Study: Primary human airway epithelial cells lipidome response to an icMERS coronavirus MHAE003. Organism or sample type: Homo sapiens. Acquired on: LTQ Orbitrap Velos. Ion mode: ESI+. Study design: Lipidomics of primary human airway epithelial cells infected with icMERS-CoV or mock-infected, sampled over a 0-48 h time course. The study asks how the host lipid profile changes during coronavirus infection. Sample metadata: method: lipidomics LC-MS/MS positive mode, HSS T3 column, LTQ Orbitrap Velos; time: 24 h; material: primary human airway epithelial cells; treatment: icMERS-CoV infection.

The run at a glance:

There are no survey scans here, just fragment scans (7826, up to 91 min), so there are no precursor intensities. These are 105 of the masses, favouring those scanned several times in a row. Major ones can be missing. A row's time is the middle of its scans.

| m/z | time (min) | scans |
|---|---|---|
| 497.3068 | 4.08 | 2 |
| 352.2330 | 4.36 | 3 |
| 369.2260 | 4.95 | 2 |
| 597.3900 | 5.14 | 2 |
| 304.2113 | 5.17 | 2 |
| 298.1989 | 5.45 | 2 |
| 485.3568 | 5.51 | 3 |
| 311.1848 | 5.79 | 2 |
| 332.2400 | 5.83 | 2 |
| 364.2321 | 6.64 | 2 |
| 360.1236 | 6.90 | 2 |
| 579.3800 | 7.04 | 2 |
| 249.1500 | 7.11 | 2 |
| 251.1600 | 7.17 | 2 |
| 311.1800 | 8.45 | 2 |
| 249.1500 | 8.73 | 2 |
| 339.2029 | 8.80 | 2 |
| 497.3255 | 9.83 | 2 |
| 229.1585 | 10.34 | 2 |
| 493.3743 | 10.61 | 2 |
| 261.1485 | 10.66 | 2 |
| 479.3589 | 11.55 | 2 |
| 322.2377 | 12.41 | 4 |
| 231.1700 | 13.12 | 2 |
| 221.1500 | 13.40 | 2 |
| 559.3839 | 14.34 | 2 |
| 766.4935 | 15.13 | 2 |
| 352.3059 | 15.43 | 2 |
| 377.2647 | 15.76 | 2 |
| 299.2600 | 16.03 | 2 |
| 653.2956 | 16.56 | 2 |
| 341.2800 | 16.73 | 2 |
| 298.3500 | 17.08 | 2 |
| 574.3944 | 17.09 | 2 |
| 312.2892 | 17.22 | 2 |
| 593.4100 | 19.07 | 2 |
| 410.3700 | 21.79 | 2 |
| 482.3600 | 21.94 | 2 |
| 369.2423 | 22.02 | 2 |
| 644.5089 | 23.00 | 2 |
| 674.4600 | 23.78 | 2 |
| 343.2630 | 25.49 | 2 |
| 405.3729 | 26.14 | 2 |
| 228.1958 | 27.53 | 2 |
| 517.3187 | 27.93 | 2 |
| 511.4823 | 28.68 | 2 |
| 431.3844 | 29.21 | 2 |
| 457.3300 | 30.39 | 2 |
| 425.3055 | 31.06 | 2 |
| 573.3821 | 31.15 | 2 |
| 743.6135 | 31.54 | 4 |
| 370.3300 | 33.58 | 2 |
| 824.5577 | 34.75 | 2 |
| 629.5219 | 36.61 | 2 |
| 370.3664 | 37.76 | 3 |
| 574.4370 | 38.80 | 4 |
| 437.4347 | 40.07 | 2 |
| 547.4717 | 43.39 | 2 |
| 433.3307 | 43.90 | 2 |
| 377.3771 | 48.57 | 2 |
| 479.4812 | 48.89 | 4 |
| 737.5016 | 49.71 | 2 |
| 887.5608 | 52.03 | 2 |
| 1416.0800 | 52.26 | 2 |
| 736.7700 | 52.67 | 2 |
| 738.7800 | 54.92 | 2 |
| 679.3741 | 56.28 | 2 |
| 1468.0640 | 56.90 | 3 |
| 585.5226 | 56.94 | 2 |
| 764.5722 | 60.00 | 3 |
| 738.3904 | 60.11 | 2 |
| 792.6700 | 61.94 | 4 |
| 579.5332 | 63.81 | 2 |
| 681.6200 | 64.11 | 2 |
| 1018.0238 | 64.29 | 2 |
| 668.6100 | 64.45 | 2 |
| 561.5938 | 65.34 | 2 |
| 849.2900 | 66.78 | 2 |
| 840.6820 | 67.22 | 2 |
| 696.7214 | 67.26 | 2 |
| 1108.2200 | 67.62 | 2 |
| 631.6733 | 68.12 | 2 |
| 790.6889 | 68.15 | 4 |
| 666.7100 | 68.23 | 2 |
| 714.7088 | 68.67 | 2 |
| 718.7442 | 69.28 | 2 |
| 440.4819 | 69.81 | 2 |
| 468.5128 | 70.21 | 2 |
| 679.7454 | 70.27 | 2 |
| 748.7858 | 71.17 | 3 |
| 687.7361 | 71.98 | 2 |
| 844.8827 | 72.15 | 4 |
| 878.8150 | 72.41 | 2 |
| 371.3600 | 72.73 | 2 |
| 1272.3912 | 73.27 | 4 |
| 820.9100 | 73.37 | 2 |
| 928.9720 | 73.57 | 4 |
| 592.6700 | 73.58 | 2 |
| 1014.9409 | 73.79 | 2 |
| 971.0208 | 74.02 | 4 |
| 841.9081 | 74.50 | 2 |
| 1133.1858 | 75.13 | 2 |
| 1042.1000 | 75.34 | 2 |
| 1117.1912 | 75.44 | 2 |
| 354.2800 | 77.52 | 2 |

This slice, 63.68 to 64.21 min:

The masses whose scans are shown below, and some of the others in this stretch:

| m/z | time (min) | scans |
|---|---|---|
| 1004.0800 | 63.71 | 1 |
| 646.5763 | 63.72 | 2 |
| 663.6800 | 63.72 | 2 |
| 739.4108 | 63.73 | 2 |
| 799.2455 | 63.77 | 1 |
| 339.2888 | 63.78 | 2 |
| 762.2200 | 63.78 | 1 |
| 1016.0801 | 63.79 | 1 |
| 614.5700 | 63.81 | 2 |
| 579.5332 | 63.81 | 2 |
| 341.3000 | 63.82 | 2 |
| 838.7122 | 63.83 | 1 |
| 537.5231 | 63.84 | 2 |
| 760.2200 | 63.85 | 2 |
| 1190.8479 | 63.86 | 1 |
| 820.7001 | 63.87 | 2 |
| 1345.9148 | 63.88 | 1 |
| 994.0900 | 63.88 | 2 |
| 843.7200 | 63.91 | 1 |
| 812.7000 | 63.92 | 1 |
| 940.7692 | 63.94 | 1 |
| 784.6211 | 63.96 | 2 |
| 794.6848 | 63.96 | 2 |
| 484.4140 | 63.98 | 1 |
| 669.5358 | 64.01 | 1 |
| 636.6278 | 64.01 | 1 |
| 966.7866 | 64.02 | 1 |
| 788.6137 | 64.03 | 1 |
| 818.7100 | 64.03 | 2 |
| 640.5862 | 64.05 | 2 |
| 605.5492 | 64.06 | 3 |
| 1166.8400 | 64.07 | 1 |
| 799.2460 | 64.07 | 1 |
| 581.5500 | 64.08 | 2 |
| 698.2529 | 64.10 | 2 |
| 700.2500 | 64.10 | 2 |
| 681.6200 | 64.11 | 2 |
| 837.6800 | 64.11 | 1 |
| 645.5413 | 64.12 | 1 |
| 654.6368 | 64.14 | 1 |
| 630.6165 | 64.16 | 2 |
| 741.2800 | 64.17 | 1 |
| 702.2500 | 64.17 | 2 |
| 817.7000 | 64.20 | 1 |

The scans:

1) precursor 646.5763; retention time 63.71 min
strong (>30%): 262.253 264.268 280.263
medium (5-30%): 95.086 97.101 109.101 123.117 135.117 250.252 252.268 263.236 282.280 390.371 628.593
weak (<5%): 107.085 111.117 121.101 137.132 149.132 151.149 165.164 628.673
Reads as inorganic or metal-containing ion. A better scan would help confirm this.

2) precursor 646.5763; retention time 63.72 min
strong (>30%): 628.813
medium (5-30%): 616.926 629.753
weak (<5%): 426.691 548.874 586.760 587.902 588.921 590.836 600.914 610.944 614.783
Reads as inorganic or metal-containing ion.

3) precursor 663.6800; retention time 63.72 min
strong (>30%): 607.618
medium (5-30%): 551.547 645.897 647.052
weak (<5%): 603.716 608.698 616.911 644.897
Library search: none. Tentative formulas, best first: C48H87+, score 0.17. Neutral losses: C4H8 to 607.618.

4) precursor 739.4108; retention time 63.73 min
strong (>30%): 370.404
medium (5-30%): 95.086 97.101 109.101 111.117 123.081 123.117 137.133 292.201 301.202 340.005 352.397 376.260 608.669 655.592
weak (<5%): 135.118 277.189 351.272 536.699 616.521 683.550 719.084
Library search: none. No formula scored well. By mass alone: 137.133 C10H17+, 123.117 C9H15+, 123.081 C8H11O+, 111.117 C8H15+, 109.101 C8H13+, 97.101 C7H13+, 95.086 C7H11+.

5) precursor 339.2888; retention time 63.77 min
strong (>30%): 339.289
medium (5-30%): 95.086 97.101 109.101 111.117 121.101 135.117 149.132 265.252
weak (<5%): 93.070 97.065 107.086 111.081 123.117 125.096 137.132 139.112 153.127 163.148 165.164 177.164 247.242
C21H39O3+; most likely C21H40O4 as [M+H-H2O]+. No structure assigned.
Peak assignments: 93.070 C7H9+ | 95.086 C7H11+ | 97.065 C6H9O+ | 97.101 C7H13+ | 107.086 C8H11+ | 109.101 C8H13+ | 111.081 C7H11O+ | 111.117 C8H15+ | 121.101 C9H13+ | 123.117 C9H15+ | 125.096 C8H13O+ | 135.117 C10H15+ | 137.132 C10H17+ | 139.112 C9H15O+ | 149.132 C11H17+ (C10H22O3 lost) | 153.127 C10H17O+ (C11H22O2 lost) | 163.148 C12H19+ (C9H20O3 lost) | 165.164 C12H21+ (C9H18O3 lost) | 177.164 C13H21+ (C8H18O3 lost) | 247.242 C18H31+ (C3H8O3 lost) | 265.252 C18H33O+ (C3H6O2 lost) | 339.289 precursor

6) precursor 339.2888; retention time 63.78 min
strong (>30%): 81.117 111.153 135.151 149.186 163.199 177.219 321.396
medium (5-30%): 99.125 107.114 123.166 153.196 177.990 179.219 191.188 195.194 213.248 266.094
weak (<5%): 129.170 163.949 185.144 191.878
Ion formula C21H39O3+; adduct and structure open. A better scan would help confirm this. Some main peaks are unassigned, so the spectrum may be mixed.

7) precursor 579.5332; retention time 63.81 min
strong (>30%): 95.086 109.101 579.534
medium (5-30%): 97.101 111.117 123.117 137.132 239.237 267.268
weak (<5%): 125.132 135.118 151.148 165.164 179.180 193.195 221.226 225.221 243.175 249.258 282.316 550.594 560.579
Ion formula probably C37H71O4+.
Peak assignments: 95.086 C7H11+ | 97.101 C7H13+ | 109.101 C8H13+ | 111.117 C8H15+ | 123.117 C9H15+ | 125.132 C9H17+ | 137.132 C10H17+ | 151.148 C11H19+ | 165.164 C12H21+ | 221.226 C16H29+ | 239.237 C16H31O+ | 249.258 C18H33+ | 267.268 C18H35O+ | 579.534 precursor

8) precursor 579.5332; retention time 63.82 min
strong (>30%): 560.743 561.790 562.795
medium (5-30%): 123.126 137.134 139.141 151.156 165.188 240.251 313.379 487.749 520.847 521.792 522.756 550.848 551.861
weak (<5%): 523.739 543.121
Reads as inorganic or metal-containing ion.

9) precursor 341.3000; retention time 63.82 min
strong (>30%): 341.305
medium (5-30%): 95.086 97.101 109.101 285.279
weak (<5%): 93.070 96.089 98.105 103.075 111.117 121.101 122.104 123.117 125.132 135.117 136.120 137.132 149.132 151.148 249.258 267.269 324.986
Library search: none. No formula scored well. By mass alone: 151.148 C11H19+, 137.132 C10H17+, 135.117 C10H15+, 125.132 C9H17+, 123.117 C9H15+, 121.101 C9H13+, 111.117 C8H15+, 109.101 C8H13+, 97.101 C7H13+, 95.086 C7H11+, 93.070 C7H9+.

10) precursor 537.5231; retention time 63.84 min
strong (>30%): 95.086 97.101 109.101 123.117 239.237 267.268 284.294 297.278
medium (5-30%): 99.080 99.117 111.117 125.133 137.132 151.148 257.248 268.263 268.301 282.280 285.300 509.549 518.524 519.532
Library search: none. Tentative formulas, best first: C35H69O3+, score 0.40. By mass alone: 151.148 C11H19+, 137.132 C10H17+, 125.133 C9H17+, 123.117 C9H15+, 111.117 C8H15+, 109.101 C8H13+, 99.117 C7H15+, 97.101 C7H13+, 95.086 C7H11+.

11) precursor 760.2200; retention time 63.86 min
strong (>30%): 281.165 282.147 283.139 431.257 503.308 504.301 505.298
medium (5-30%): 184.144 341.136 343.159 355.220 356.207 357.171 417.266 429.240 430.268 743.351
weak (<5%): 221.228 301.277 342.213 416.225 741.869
Reads as siloxane background ion. A better scan would help confirm this.

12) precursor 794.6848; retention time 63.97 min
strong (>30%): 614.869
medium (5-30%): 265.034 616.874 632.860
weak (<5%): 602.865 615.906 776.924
Ion formula C48H92NO7+; adduct and structure open. A better scan would help confirm this. Some main peaks are unassigned, so the spectrum may be mixed.

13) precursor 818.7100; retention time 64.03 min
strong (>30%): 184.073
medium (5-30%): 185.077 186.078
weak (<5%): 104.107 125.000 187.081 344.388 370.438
Ion formula probably C46H97N3O6P+. A better scan would help confirm this.
Peak assignments: 184.073 C5H15NO4P+

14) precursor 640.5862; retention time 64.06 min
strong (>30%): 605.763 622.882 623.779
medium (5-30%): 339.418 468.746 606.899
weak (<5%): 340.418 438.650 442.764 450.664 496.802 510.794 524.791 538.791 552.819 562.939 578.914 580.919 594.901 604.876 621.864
Ion formula probably C39H78NO5+. Some main peaks are unassigned, so the spectrum may be mixed.

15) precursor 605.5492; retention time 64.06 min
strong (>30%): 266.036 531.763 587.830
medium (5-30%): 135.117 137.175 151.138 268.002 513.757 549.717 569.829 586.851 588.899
Ion formula probably C39H73O4+.

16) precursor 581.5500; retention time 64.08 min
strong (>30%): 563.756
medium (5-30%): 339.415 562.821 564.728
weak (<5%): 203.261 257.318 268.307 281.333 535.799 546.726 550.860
Reads as inorganic or metal-containing ion.

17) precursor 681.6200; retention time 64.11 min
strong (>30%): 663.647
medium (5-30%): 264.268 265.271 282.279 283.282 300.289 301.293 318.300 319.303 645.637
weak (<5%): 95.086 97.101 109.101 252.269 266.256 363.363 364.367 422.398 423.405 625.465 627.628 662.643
Reads as inorganic or metal-containing ion. A better scan would help confirm this.

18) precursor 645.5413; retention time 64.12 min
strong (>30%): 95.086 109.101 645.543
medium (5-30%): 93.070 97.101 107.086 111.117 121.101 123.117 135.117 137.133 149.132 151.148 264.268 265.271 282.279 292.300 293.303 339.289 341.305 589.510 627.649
Ion formula probably C39H74NaO5+.
Peak assignments: 93.070 C7H9+ | 95.086 C7H11+ | 97.101 C7H13+ | 107.086 C8H11+ | 109.101 C8H13+ | 111.117 C8H15+ | 121.101 C9H13+ | 123.117 C9H15+ | 135.117 C10H15+ | 137.133 C10H17+ | 149.132 C11H17+ | 151.148 C11H19+ | 339.289 C21H39O3+ | 341.305 C21H41O3+ | 645.543 precursor

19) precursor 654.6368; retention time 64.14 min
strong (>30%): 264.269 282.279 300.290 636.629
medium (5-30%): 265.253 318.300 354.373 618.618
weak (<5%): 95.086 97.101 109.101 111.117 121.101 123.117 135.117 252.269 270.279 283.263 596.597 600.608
Probably Cer 41:0;O3, C41H83NO4, as [M+H]+.
Peak assignments: 252.269 C17H34N+ | 264.269 C18H34N+ | 265.253 C18H33O+ | 282.279 C18H36NO+ | 300.290 C18H38NO2+ | 318.300 C18H40NO3+ | 354.373 C23H48NO+ | 618.618 C41H80NO2+ (2 H2O lost) | 636.629 C41H82NO3+ (H2O lost)

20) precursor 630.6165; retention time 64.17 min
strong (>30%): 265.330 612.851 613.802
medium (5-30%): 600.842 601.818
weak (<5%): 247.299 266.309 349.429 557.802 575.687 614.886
Ion formula C42H80NO2+; adduct and structure open. A better scan would help confirm this. Some main peaks are unassigned, so the spectrum may be mixed.

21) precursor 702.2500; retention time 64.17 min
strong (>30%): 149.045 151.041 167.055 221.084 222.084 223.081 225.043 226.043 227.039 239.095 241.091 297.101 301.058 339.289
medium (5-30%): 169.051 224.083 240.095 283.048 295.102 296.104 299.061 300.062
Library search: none. No formula scored well.

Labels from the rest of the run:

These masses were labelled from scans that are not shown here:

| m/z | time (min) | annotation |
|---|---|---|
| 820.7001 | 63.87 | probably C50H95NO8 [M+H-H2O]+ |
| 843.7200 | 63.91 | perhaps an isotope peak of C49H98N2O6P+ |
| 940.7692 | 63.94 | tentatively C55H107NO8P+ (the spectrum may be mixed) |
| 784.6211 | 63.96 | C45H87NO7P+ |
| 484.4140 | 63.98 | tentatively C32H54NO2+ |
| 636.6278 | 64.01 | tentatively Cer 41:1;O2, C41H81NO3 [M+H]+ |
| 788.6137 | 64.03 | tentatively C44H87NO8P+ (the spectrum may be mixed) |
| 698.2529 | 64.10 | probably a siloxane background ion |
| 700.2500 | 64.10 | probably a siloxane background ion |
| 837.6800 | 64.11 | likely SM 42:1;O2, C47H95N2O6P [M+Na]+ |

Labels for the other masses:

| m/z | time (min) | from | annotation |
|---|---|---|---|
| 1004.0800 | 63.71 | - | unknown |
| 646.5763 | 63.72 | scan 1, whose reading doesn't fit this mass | unknown |
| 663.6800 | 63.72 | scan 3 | unknown |
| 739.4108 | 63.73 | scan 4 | unknown |
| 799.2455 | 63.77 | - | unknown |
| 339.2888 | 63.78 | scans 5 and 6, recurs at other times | probably C21H40O4 [M+H-H2O]+ (perhaps background, or a peak's tail) |
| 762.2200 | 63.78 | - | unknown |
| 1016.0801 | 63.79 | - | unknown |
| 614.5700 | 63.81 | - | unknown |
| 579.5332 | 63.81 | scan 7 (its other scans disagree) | tentatively C37H71O4+ |
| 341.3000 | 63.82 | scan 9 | unknown |
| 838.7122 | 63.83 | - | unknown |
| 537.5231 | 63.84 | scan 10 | unknown |
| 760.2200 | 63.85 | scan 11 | probably a siloxane background ion |
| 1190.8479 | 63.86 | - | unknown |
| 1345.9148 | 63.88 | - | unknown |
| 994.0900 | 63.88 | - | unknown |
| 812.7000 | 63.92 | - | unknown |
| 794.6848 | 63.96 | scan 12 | probably C48H92NO7+ (the spectrum may be mixed) |
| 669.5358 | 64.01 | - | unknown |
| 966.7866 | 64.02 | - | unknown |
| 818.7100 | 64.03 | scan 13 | tentatively C46H97N3O6P+ |
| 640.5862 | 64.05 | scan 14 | tentatively C39H78NO5+ (the spectrum may be mixed) |
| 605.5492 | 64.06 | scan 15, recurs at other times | tentatively C39H73O4+ (perhaps background, or a peak's tail) |
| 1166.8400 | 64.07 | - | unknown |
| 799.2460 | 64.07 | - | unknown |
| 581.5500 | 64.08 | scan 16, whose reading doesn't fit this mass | unknown |
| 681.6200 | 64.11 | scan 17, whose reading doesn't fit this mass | unknown |
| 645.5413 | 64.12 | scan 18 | tentatively C39H74NaO5+ |
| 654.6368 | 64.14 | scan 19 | likely Cer 41:0;O3, C41H83NO4 [M+H]+ |
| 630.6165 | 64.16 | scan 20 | probably C42H80NO2+ (the spectrum may be mixed) |
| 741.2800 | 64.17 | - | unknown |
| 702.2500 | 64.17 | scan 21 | unknown |
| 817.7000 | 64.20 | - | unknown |